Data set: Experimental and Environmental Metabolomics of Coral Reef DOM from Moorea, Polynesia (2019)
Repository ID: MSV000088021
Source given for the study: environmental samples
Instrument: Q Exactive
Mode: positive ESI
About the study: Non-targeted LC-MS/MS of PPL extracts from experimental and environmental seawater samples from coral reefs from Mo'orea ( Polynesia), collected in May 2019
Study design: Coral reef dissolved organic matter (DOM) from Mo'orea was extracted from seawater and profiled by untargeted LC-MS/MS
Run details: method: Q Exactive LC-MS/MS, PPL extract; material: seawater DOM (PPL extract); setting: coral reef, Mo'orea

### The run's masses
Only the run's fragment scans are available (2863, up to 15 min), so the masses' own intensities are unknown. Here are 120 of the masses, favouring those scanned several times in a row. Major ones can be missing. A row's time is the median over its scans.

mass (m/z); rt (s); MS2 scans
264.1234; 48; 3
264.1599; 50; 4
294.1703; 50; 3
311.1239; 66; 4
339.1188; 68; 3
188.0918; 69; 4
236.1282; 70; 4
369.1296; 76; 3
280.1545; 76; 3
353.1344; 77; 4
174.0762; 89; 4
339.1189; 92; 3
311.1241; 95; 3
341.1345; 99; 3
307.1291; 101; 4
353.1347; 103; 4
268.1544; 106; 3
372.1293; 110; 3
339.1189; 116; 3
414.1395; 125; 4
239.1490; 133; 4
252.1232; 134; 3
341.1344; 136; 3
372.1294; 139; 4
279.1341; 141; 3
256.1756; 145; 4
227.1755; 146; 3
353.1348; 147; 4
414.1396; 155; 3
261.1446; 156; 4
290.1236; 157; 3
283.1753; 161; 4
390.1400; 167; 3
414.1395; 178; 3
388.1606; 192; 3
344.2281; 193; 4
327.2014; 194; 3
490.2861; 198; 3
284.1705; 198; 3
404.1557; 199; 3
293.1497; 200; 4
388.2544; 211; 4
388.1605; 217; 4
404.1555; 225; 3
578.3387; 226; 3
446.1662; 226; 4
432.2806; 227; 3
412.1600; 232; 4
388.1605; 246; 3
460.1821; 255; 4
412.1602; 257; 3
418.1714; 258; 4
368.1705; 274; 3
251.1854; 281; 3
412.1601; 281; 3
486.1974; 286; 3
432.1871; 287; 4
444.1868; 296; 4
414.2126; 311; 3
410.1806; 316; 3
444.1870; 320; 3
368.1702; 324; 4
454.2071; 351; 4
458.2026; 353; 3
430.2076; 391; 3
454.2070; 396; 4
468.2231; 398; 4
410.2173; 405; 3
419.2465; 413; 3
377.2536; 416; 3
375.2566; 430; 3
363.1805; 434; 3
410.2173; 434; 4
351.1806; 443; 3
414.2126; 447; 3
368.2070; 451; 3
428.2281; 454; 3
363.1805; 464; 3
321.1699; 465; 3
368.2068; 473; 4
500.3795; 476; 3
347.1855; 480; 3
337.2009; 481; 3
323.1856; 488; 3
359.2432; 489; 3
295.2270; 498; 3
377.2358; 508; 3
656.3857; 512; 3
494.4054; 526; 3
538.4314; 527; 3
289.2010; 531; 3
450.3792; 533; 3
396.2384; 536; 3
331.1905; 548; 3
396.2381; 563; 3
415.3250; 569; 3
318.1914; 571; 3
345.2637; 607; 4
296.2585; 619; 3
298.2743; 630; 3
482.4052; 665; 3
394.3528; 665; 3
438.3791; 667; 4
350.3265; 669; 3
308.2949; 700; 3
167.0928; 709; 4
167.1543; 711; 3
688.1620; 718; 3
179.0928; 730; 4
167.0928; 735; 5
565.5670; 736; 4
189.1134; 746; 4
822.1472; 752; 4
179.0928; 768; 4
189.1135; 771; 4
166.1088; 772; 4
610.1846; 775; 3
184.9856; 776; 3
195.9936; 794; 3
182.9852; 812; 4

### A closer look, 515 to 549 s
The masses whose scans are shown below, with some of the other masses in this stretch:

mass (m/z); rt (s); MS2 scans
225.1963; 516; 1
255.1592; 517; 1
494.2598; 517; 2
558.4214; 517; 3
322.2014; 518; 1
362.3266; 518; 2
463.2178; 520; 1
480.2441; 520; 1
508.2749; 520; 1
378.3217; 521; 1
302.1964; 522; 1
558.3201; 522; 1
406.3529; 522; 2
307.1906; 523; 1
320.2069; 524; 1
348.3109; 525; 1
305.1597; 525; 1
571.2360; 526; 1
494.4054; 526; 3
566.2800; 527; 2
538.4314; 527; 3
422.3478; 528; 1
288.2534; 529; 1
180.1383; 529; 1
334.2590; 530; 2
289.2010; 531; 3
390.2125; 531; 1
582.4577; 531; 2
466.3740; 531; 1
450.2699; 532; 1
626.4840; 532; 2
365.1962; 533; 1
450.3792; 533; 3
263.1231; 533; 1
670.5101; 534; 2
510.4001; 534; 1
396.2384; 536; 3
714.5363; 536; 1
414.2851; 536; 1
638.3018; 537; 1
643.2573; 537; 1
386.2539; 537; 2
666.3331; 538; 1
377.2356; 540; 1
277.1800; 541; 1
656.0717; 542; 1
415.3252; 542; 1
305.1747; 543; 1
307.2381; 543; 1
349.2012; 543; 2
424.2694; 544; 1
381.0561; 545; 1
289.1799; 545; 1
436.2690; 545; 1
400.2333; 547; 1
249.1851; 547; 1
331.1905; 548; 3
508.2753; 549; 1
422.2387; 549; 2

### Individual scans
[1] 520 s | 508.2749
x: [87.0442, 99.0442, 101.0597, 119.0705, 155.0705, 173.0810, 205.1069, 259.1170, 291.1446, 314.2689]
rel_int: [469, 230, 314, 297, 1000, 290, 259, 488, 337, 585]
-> Ion formula probably C23H42NO11+.
Peak assignments:
- m/z 314.2689 C18H36NO3+
- m/z 291.1446 C13H23O7+
- m/z 259.1170 C12H19O6+
- m/z 205.1069 C9H17O5+
- m/z 173.0810 C8H13O4+
- m/z 155.0705 C8H11O3+
- m/z 119.0705 C5H11O3+
- m/z 101.0597 C5H9O2+
- m/z 99.0442 C5H7O2+
- m/z 87.0442 C4H7O2+

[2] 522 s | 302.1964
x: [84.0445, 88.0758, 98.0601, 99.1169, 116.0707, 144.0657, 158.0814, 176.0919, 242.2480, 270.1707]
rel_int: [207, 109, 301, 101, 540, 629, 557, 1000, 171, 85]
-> Likely Glu-C10:0, CCCCCCCCCC(=O)NC(CCC(=O)O)C(=O)O or a close isomer (C15H27NO5, [M+H]+). Likely class: Carboxylic acids and derivatives.
Peak assignments:
- m/z 270.1707 C14H24NO4+ (loss of CH4O)
- m/z 176.0919 C7H14NO4+
- m/z 158.0814 C7H12NO3+
- m/z 144.0657 C6H10NO3+
- m/z 116.0707 C5H10NO2+
- m/z 99.1169 C7H15+
- m/z 98.0601 C5H8NO+
- m/z 88.0758 C4H10NO+
- m/z 84.0445 C4H6NO+

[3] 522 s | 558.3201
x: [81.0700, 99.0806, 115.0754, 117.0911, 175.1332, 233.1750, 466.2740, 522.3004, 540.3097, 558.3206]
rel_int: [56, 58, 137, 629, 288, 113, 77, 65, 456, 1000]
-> Neutral losses: H2O to 540.3097. Small ions: 117.0911 C6H13O2+, 115.0754 C6H11O2+, 99.0806 C6H11O+, 81.0700 C6H9+. Ranked ion formulas (unconfirmed): C35H44NO5+ 0.48.

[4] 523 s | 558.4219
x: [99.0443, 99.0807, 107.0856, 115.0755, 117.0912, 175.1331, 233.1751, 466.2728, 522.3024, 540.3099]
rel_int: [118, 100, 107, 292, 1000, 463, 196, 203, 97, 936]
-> Likely PPG (9), CC(O)COC(C)COC(C)COC(C)COC(C)COC(C)COC(C)COC(C)COC(C)CO or a close isomer (C27H56O10, [M+NH4]+). Likely class: Organooxygen compounds.
Peak assignments:
- m/z 233.1751 C12H25O4+
- m/z 175.1331 C9H19O3+
- m/z 117.0912 C6H13O2+
- m/z 115.0755 C6H11O2+
- m/z 107.0856 C8H11+
- m/z 99.0807 C6H11O+
- m/z 99.0443 C5H7O2+
Candidates for C27H56O10 [M+NH4]+, with the chance of each:
- PPG (9), CC(O)COC(C)COC(C)COC(C)COC(C)COC(C)COC(C)COC(C)COC(C)CO, p=0.37
- something else, p=0.63

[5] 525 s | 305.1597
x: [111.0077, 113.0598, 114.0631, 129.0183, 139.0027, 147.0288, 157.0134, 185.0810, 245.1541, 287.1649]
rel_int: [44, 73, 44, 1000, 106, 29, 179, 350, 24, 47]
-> [M+H]+ of C14H24O7; a weak lead is 1,3-Dibutyl citrate, CCCCOC(=O)CC(O)(CC(=O)OCCCC)C(=O)O or something close to it. Likely class: Carboxylic acids and derivatives.
Peak assignments:
- m/z 185.0810 C9H13O4+
- m/z 157.0134 C6H5O5+
- m/z 129.0183 C5H5O4+
- m/z 113.0598 C6H9O2+
- m/z 111.0077 C5H3O3+

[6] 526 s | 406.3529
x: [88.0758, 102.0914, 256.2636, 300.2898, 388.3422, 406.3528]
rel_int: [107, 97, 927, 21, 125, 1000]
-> Likely CCCCCCCCCCCCN(CCO)CCOCCOCCOCCO or a close isomer (C22H47NO5, [M+H]+).
Peak assignments:
- m/z 406.3528 C22H48NO5+ (precursor)
- m/z 388.3422 C22H46NO4+ (loss of H2O)
- m/z 256.2636 C16H34NO+
- m/z 102.0914 C5H12NO+
- m/z 88.0758 C4H10NO+

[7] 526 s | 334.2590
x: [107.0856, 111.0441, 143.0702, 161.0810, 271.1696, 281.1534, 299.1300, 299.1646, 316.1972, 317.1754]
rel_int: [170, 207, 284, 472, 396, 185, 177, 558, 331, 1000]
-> Ion formula probably C17H36NO5+.

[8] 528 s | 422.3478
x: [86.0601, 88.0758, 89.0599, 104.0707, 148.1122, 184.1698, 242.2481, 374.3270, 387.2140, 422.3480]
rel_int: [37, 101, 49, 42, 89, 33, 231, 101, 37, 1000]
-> Ion formula probably C22H48NO6+.
Peak assignments:
- m/z 422.3480 C22H48NO6+ (precursor)
- m/z 374.3270 C21H44NO4+ (loss of CH4O2)
- m/z 242.2481 C15H32NO+
- m/z 184.1698 C11H22NO+
- m/z 148.1122 C10H14N+
- m/z 104.0707 C4H10NO2+
- m/z 88.0758 C4H10NO+
- m/z 86.0601 C4H8NO+

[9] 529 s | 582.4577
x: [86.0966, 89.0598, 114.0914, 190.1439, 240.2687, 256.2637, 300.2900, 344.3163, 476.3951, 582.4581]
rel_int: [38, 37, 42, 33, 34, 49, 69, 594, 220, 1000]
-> Likely formula C30H63NO9 ([M+H]+, ion C30H64NO9+).
Peak assignments:
- m/z 582.4581 C30H64NO9+ (precursor)
- m/z 476.3951 C26H54NO6+
- m/z 344.3163 C20H42NO3+
- m/z 300.2900 C18H38NO2+
- m/z 256.2637 C16H34NO+
- m/z 240.2687 C16H34N+
- m/z 190.1439 C9H20NO3+
- m/z 114.0914 C6H12NO+
- m/z 89.0598 C4H9O2+
- m/z 86.0966 C5H12N+
Candidates for C30H63NO9 [M+H]+, with the chance of each:
- CCCCCCCCCCCCN(CCOCCOCCO)CCOCCOCCOCCOCCOCCO (in silico), p=0.22
- something else, p=0.78

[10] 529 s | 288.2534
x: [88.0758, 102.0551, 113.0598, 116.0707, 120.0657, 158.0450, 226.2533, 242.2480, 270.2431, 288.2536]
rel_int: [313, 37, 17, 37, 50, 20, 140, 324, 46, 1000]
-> [M+H]+ of C16H33NO3; a weak lead is CCCCCCCCCCCCCNC(CO)C(=O)O or something close to it.
Peak assignments:
- m/z 288.2536 C16H34NO3+ (precursor)
- m/z 270.2431 C16H32NO2+ (loss of H2O)
- m/z 242.2480 C15H32NO+ (loss of CH2O2)
- m/z 226.2533 C15H32N+ (loss of CH2O3)
- m/z 120.0657 C4H10NO3+
- m/z 116.0707 C5H10NO2+
- m/z 113.0598 C6H9O2+
- m/z 102.0551 C4H8NO2+
- m/z 88.0758 C4H10NO+

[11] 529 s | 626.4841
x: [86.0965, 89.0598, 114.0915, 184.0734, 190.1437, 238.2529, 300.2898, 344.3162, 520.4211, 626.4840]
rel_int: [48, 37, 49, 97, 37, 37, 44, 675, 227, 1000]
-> Ion formula probably C32H68NO10+.
Peak assignments:
- m/z 626.4840 C32H68NO10+ (precursor)
- m/z 520.4211 C28H58NO7+
- m/z 344.3162 C20H42NO3+
- m/z 300.2898 C18H38NO2+
- m/z 238.2529 C16H32N+
- m/z 190.1437 C9H20NO3+
- m/z 114.0915 C6H12NO+
- m/z 89.0598 C4H9O2+
- m/z 86.0965 C5H12N+
Candidates for C32H67NO10 [M+H]+, with the chance of each:
- CCCCCCCCCCCCN(CCOCCOCCO)CCOCCOCCOCCOCCOCCOCCO (in silico), p=0.19
- something else, p=0.81

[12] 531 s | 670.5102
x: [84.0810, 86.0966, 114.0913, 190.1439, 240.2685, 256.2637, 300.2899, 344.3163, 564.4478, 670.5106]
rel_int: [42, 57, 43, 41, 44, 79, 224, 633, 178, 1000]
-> Likely formula C34H71NO11 ([M+H]+, ion C34H72NO11+).
Peak assignments:
- m/z 670.5106 C34H72NO11+ (precursor)
- m/z 564.4478 C30H62NO8+
- m/z 344.3163 C20H42NO3+
- m/z 300.2899 C18H38NO2+
- m/z 256.2637 C16H34NO+
- m/z 240.2685 C16H34N+
- m/z 190.1439 C9H20NO3+
- m/z 114.0913 C6H12NO+
- m/z 86.0966 C5H12N+
- m/z 84.0810 C5H10N+
Candidates for C34H71NO11 [M+H]+, with the chance of each:
- CCCCCCCCCCCCN(CCOCCOCCO)CCOCCOCCOCCOCCOCCOCCOCCO (in silico), p=0.19
- something else, p=0.81

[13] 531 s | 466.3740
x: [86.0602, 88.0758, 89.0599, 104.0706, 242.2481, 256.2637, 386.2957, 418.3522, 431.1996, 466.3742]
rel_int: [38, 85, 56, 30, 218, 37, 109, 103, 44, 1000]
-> Ion formula probably C24H52NO7+.
Peak assignments:
- m/z 466.3742 C24H52NO7+ (precursor)
- m/z 418.3522 C23H48NO5+ (loss of CH4O2)
- m/z 256.2637 C16H34NO+
- m/z 242.2481 C15H32NO+
- m/z 104.0706 C4H10NO2+
- m/z 88.0758 C4H10NO+
- m/z 86.0602 C4H8NO+

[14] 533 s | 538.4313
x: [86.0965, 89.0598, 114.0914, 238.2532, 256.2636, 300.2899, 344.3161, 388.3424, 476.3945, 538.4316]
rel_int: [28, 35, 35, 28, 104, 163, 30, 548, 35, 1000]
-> Likely CCCCCCCCCCCCN(CCOCCOCCOCCO)CCOCCOCCOCCO or a close isomer (C28H59NO8, [M+H]+). Likely class: Organonitrogen compounds.
Peak assignments:
- m/z 538.4316 C28H60NO8+ (precursor)
- m/z 476.3945 C26H54NO6+ (loss of C2H6O2)
- m/z 388.3424 C22H46NO4+
- m/z 344.3161 C20H42NO3+
- m/z 300.2899 C18H38NO2+
- m/z 256.2636 C16H34NO+
- m/z 238.2532 C16H32N+
- m/z 114.0914 C6H12NO+
- m/z 86.0965 C5H12N+

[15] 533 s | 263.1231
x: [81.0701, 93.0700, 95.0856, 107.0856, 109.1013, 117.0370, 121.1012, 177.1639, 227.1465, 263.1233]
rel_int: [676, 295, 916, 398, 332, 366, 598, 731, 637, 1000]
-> Ion formula probably C13H24ClOS+.
Peak assignments:
- m/z 263.1233 C13H24ClOS+ (precursor)
- m/z 227.1465 C13H23OS+ (loss of HCl)
- m/z 177.1639 C13H21+
- m/z 121.1012 C9H13+
- m/z 117.0370 C5H9OS+
- m/z 109.1013 C8H13+
- m/z 107.0856 C8H11+
- m/z 95.0856 C7H11+
- m/z 93.0700 C7H9+
- m/z 81.0701 C6H9+

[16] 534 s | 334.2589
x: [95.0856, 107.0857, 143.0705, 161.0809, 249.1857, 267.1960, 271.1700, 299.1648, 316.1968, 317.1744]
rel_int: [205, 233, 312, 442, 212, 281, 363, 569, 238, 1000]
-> Ion formula probably C17H36NO5+.
Peak assignments:
- m/z 267.1960 C16H27O3+
- m/z 249.1857 C16H25O2+
- m/z 161.0809 C7H13O4+
- m/z 143.0705 C7H11O3+
- m/z 107.0857 C8H11+
- m/z 95.0856 C7H11+

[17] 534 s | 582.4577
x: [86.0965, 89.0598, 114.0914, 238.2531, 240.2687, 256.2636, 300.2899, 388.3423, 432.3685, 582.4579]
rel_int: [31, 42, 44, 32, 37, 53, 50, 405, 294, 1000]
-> Ion formula probably C30H64NO9+.
Peak assignments:
- m/z 582.4579 C30H64NO9+ (precursor)
- m/z 432.3685 C24H50NO5+
- m/z 388.3423 C22H46NO4+
- m/z 300.2899 C18H38NO2+
- m/z 256.2636 C16H34NO+
- m/z 240.2687 C16H34N+
- m/z 238.2531 C16H32N+
- m/z 114.0914 C6H12NO+
- m/z 89.0598 C4H9O2+
- m/z 86.0965 C5H12N+
Candidates for C30H63NO9 [M+H]+, with the chance of each:
- CCCCCCCCCCCCN(CCOCCOCCOCCO)CCOCCOCCOCCOCCO (in silico), p=0.22
- something else, p=0.78

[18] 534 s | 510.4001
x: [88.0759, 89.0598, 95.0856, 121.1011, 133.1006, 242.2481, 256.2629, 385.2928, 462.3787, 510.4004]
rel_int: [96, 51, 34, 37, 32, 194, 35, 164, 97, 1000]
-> Ion formula probably C26H56NO8+. The call may need more than this one scan.
Peak assignments:
- m/z 510.4004 C26H56NO8+ (precursor)
- m/z 462.3787 C25H52NO6+ (loss of CH4O2)
- m/z 256.2629 C16H34NO+
- m/z 242.2481 C15H32NO+
- m/z 133.1006 C10H13+
- m/z 121.1011 C9H13+
- m/z 95.0856 C7H11+
- m/z 89.0598 C4H9O2+

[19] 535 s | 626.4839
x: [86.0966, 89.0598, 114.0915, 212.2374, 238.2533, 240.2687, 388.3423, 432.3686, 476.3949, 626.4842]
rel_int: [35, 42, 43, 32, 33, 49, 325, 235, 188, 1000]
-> Ion formula probably C32H68NO10+. This ion alone may not settle the call.
Peak assignments:
- m/z 626.4842 C32H68NO10+ (precursor)
- m/z 476.3949 C26H54NO6+
- m/z 432.3686 C24H50NO5+
- m/z 388.3423 C22H46NO4+
- m/z 240.2687 C16H34N+
- m/z 238.2533 C16H32N+
- m/z 212.2374 C14H30N+
- m/z 114.0915 C6H12NO+
- m/z 89.0598 C4H9O2+
- m/z 86.0966 C5H12N+

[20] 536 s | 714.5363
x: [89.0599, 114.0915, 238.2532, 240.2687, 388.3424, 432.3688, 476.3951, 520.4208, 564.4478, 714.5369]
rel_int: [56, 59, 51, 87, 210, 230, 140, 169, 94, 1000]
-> Ion formula probably C36H76NO12+.
Peak assignments:
- m/z 714.5369 C36H76NO12+ (precursor)
- m/z 564.4478 C30H62NO8+
- m/z 520.4208 C28H58NO7+
- m/z 476.3951 C26H54NO6+
- m/z 432.3688 C24H50NO5+
- m/z 388.3424 C22H46NO4+
- m/z 240.2687 C16H34N+
- m/z 238.2532 C16H32N+
- m/z 114.0915 C6H12NO+
- m/z 89.0599 C4H9O2+
Candidates for C36H75NO12 [M+H]+, with the chance of each:
- CCCCCCCCCCCCN(CCOCCOCCOCCOCCOCCO)CCOCCOCCOCCOCCOCCO (in silico), p=0.16
- something else, p=0.84

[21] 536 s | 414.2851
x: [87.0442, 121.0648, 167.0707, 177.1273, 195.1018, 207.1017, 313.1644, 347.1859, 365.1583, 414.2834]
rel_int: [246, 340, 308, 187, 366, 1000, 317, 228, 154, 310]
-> Likely formula C22H36O6 ([M+NH4]+, ion C22H40NO6+).
Peak assignments:
- m/z 414.2834 C22H40NO6+ (precursor)
- m/z 313.1644 C16H25O6+
- m/z 207.1017 C12H15O3+
- m/z 195.1018 C11H15O3+
- m/z 177.1273 C12H17O+
- m/z 167.0707 C9H11O3+
- m/z 121.0648 C8H9O+
- m/z 87.0442 C4H7O2+

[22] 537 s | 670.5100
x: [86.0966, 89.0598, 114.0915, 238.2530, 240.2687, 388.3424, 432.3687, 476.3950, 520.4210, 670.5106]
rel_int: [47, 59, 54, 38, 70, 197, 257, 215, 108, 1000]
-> Ion formula probably C34H72NO11+. This scan alone may not settle the call.
Peak assignments:
- m/z 670.5106 C34H72NO11+ (precursor)
- m/z 520.4210 C28H58NO7+
- m/z 476.3950 C26H54NO6+
- m/z 432.3687 C24H50NO5+
- m/z 388.3424 C22H46NO4+
- m/z 240.2687 C16H34N+
- m/z 238.2530 C16H32N+
- m/z 114.0915 C6H12NO+
- m/z 89.0598 C4H9O2+
- m/z 86.0966 C5H12N+
Candidates for C34H71NO11 [M+H]+, with the chance of each:
- CCCCCCCCCCCCN(CCOCCO)CCOCCOCCOCCOCCOCCOCCOCCOCCO (in silico), p=0.06
- CCCCCCCCCCCCN(CCOCCOCCO)CCOCCOCCOCCOCCOCCOCCOCCO (in silico), p=0.05
- something else, p=0.89

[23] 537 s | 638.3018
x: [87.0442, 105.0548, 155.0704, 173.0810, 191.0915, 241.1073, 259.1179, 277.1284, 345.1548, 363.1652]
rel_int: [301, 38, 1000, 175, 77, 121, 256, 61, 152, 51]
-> Likely CC(O)CC(=O)OC(C)CC(=O)OC(C)CC(=O)OC(C)CC(=O)OC(C)CC(=O)OC(C)CC(=O)OC(C)CC(=O)O (C28H44O15, [M+NH4]+). Likely class: Carboxylic acids and derivatives.
Peak assignments:
- m/z 363.1652 C16H27O9+
- m/z 345.1548 C16H25O8+
- m/z 277.1284 C12H21O7+
- m/z 259.1179 C12H19O6+
- m/z 241.1073 C12H17O5+
- m/z 191.0915 C8H15O5+
- m/z 173.0810 C8H13O4+
- m/z 155.0704 C8H11O3+
- m/z 87.0442 C4H7O2+
Candidates for C28H44O15 [M+NH4]+, with the chance of each:
- CC(O)CC(=O)OC(C)CC(=O)OC(C)CC(=O)OC(C)CC(=O)OC(C)CC(=O)OC(C)CC(=O)OC(C)CC(=O)O, p=0.75
- something else, p=0.25

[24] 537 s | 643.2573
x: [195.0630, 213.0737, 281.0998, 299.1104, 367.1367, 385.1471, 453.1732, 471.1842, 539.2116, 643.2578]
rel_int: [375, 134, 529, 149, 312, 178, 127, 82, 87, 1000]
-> Elutes with scan 23, and the two masses fit one molecule, C28H44O15, as [M+NH4]+ there and [M+Na]+ here. Likely CC(O)CC(=O)OC(C)CC(=O)OC(C)CC(=O)OC(C)CC(=O)OC(C)CC(=O)OC(C)CC(=O)OC(C)CC(=O)O (C28H44O15, [M+Na]+). Likely class: Carboxylic acids and derivatives.
Peak assignments:
- m/z 643.2578 C28H44NaO15+ (precursor)
- m/z 471.1842 C20H32NaO11+
- m/z 453.1732 C20H30NaO10+
- m/z 385.1471 C16H26NaO9+
- m/z 367.1367 C16H24NaO8+
- m/z 299.1104 C12H20NaO7+
- m/z 281.0998 C12H18NaO6+
- m/z 213.0737 C8H14NaO5+
- m/z 195.0630 C8H12NaO4+
Candidates for C28H44O15 [M+Na]+, with the chance of each:
- CC(O)CC(=O)OC(C)CC(=O)OC(C)CC(=O)OC(C)CC(=O)OC(C)CC(=O)OC(C)CC(=O)OC(C)CC(=O)O, p=0.79
- something else, p=0.21

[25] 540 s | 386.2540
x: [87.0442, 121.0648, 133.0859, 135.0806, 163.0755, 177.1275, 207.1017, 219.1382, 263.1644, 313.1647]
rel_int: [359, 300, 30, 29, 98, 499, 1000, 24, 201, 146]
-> Likely Cc1cc(CCC(=O)OCCOCCOCCO)cc(C(C)(C)C)c1O (C20H32O6, [M+NH4]+). Likely class: Benzene and substituted derivatives.
Peak assignments:
- m/z 313.1647 C16H25O6+ (loss of C4H11N)
- m/z 207.1017 C12H15O3+
- m/z 177.1275 C12H17O+
- m/z 163.0755 C10H11O2+
- m/z 121.0648 C8H9O+
- m/z 87.0442 C4H7O2+
Candidates for C20H32O6 [M+NH4]+, with the chance of each:
- Cc1cc(CCC(=O)OCCOCCOCCO)cc(C(C)(C)C)c1O, p=0.80
- something else, p=0.20

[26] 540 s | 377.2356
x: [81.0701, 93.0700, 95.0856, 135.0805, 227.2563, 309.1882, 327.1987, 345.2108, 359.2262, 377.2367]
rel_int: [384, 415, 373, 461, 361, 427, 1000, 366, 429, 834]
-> Ion formula probably C19H37O5S+. The call may need more than this one scan.
Peak assignments:
- m/z 377.2367 C19H37O5S+ (precursor)
- m/z 359.2262 C19H35O4S+ (loss of H2O)
- m/z 327.1987 C18H31O3S+
- m/z 309.1882 C18H29O2S+
- m/z 135.0805 C9H11O+
- m/z 95.0856 C7H11+
- m/z 93.0700 C7H9+
- m/z 81.0701 C6H9+

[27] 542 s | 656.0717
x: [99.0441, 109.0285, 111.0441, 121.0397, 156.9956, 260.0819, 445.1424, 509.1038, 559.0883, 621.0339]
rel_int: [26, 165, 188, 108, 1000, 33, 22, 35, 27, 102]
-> Neutral losses: H2O + NH3 to 621.0339. Small ions: 111.0441 C6H7O2+, 109.0285 C6H5O2+.

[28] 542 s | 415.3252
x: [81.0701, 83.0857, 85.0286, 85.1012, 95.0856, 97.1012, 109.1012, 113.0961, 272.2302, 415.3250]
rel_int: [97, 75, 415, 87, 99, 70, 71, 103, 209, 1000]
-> Small ions: 113.0961 C7H13O+, 109.1012 C8H13+, 97.1012 C7H13+, 95.0856 C7H11+, 85.1012 C6H13+, 85.0286 C4H5O2+, 83.0857 C6H11+, 81.0701 C6H9+.

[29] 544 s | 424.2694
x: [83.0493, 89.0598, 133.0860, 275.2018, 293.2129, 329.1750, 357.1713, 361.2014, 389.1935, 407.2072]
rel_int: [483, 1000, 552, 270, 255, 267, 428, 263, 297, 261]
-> Ion formula probably C23H38NO6+.
Peak assignments:
- m/z 361.2014 C21H29O5+
- m/z 329.1750 C20H25O4+
- m/z 275.2018 C18H27O2+
- m/z 83.0493 C5H7O+

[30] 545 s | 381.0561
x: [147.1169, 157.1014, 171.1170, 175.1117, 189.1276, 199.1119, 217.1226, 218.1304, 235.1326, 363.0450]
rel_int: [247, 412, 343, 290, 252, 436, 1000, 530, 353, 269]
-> Neutral losses: H2O to 363.0450. Small ions: 171.1170 C13H15+, 157.1014 C12H13+, 147.1169 C11H15+. Ranked ion formulas (unconfirmed): C15H18BrN4O3+ 0.46; C18H18ClO5S+ 0.23.

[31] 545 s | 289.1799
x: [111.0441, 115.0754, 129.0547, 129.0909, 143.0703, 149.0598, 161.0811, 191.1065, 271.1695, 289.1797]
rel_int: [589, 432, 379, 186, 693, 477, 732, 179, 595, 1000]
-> Ion formula C18H25O3+; adduct and structure open.
Peak assignments:
- m/z 289.1797 C18H25O3+ (precursor)
- m/z 271.1695 C18H23O2+ (loss of H2O)
- m/z 191.1065 C12H15O2+ (loss of C6H10O)
- m/z 149.0598 C9H9O2+
- m/z 143.0703 C7H11O3+
- m/z 129.0909 C7H13O2+
- m/z 129.0547 C6H9O3+
- m/z 115.0754 C6H11O2+
- m/z 111.0441 C6H7O2+

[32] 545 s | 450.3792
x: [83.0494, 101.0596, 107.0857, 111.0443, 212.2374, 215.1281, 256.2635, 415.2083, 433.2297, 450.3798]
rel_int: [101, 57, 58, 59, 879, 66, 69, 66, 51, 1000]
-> Ion formula probably C24H52NO6+. This ion alone may not settle the call.
Peak assignments:
- m/z 450.3798 C24H52NO6+ (precursor)
- m/z 256.2635 C16H34NO+
- m/z 215.1281 C11H19O4+
- m/z 212.2374 C14H30N+
- m/z 111.0443 C6H7O2+
- m/z 107.0857 C8H11+
- m/z 101.0596 C5H9O2+
- m/z 83.0494 C5H7O+

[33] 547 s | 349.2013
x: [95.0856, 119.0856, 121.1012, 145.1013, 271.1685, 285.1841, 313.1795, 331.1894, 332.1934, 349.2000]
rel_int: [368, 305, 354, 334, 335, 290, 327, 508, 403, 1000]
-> Likely formula C20H28O5 ([M+H]+, ion C20H29O5+).
Peak assignments:
- m/z 349.2000 C20H29O5+ (precursor)
- m/z 313.1795 C20H25O3+ (loss of 2 H2O)
- m/z 145.1013 C11H13+
- m/z 121.1012 C9H13+
- m/z 119.0856 C9H11+
- m/z 95.0856 C7H11+

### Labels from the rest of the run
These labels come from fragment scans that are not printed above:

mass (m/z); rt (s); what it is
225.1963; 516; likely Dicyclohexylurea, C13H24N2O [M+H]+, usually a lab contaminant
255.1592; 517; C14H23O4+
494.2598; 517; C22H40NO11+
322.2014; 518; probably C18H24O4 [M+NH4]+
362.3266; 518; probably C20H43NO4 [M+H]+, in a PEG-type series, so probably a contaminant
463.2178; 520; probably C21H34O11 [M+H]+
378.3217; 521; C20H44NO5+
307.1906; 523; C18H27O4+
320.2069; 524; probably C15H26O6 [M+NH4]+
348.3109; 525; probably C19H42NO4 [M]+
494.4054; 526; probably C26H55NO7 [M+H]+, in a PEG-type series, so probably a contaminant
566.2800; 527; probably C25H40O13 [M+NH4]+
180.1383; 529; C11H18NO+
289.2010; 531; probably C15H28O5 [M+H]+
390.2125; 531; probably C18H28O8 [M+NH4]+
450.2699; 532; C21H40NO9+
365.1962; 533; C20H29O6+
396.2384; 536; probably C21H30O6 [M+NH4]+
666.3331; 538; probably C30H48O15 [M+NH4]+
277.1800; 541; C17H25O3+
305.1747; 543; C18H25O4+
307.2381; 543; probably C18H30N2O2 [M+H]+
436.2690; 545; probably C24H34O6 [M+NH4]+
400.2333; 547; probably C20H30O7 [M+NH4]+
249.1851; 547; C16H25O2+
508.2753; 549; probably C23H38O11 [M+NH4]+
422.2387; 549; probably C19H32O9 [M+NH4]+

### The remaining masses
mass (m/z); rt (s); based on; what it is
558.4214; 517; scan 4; likely PPG (9) or an isomer, C27H56O10 [M+NH4]+, usually a lab contaminant
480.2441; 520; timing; probably [M+NH4]+ of the molecule that gives 463.2178 (C21H34O11)
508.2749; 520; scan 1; tentatively C23H42NO11+
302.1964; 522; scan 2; likely Glu-C10:0 or an isomer, C15H27NO5 [M+H]+
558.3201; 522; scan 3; not assigned
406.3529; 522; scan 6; likely CCCCCCCCCCCCN(CCO)CCOCCOCCOCCO or an isomer, C22H47NO5 [M+H]+, usually a lab contaminant
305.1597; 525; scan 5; tentatively 1,3-Dibutyl citrate or an isomer, C14H24O7 [M+H]+, usually a lab contaminant
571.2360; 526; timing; probably [M+Na]+ of the molecule that gives 566.2800 (C25H40O13)
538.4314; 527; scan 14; likely CCCCCCCCCCCCN(CCOCCOCCOCCO)CCOCCOCCOCCO or an isomer, C28H59NO8 [M+H]+, usually a lab contaminant
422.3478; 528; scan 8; tentatively C22H48NO6+
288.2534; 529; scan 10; tentatively CCCCCCCCCCCCCNC(CO)C(=O)O or an isomer, C16H33NO3 [M+H]+
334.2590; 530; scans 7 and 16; tentatively C17H36NO5+
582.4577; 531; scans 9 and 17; probably C30H63NO9 [M+H]+, in a PEG-type series, so probably a contaminant
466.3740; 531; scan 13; tentatively C24H52NO7+
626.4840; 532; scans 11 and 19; tentatively C32H68NO10+, in a PEG-type series, so probably a contaminant
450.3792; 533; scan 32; tentatively C24H52NO6+, in a PEG-type series, so probably a contaminant
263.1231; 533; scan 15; tentatively C13H24ClOS+
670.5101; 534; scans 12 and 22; probably C34H71NO11 [M+H]+, in a PEG-type series, so probably a contaminant
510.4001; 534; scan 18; tentatively C26H56NO8+
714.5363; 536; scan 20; tentatively C36H76NO12+, in a PEG-type series, so probably a contaminant
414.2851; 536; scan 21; probably C22H36O6 [M+NH4]+
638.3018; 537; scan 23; likely CC(O)CC(=O)OC(C)CC(=O)OC(C)CC(=O)OC(C)CC(=O)OC(C)CC(=O)OC(C)CC(=O)OC(C)CC(=O)O, C28H44O15 [M+NH4]+, usually a lab contaminant
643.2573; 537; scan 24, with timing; probably [M+Na]+ of the molecule that gives 638.3018 (C28H44O15), usually a lab contaminant
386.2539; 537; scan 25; likely Cc1cc(CCC(=O)OCCOCCOCCO)cc(C(C)(C)C)c1O, C20H32O6 [M+NH4]+, usually a lab contaminant
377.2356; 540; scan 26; tentatively C19H37O5S+
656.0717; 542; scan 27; not assigned
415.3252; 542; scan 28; not assigned
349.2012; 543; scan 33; probably C20H28O5 [M+H]+
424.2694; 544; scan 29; tentatively C23H38NO6+
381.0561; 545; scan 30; not assigned
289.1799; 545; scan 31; C18H25O3+
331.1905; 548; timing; probably [M+H-H2O]+ of the molecule that gives 349.2012 (C20H28O5)

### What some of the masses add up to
- At 520 s, 2 masses probably come from one molecule, C21H34O11: 463.2178 [M+H]+ and 480.2441 [M+NH4]+.
- At 527 s, 2 masses probably come from one molecule, C25H40O13: 566.2800 [M+NH4]+ and 571.2360 [M+Na]+.
- At 537 s, 2 masses probably come from one molecule, likely CC(O)CC(=O)OC(C)CC(=O)OC(C)CC(=O)OC(C)CC(=O)OC(C)CC(=O)OC(C)CC(=O)OC(C)CC(=O)O (C28H44O15), usually a lab contaminant: 638.3018 [M+NH4]+ and 643.2573 [M+Na]+.
- At 543 s, 2 masses probably come from one molecule, C20H28O5: 349.2012 [M+H]+ and 331.1905 [M+H-H2O]+.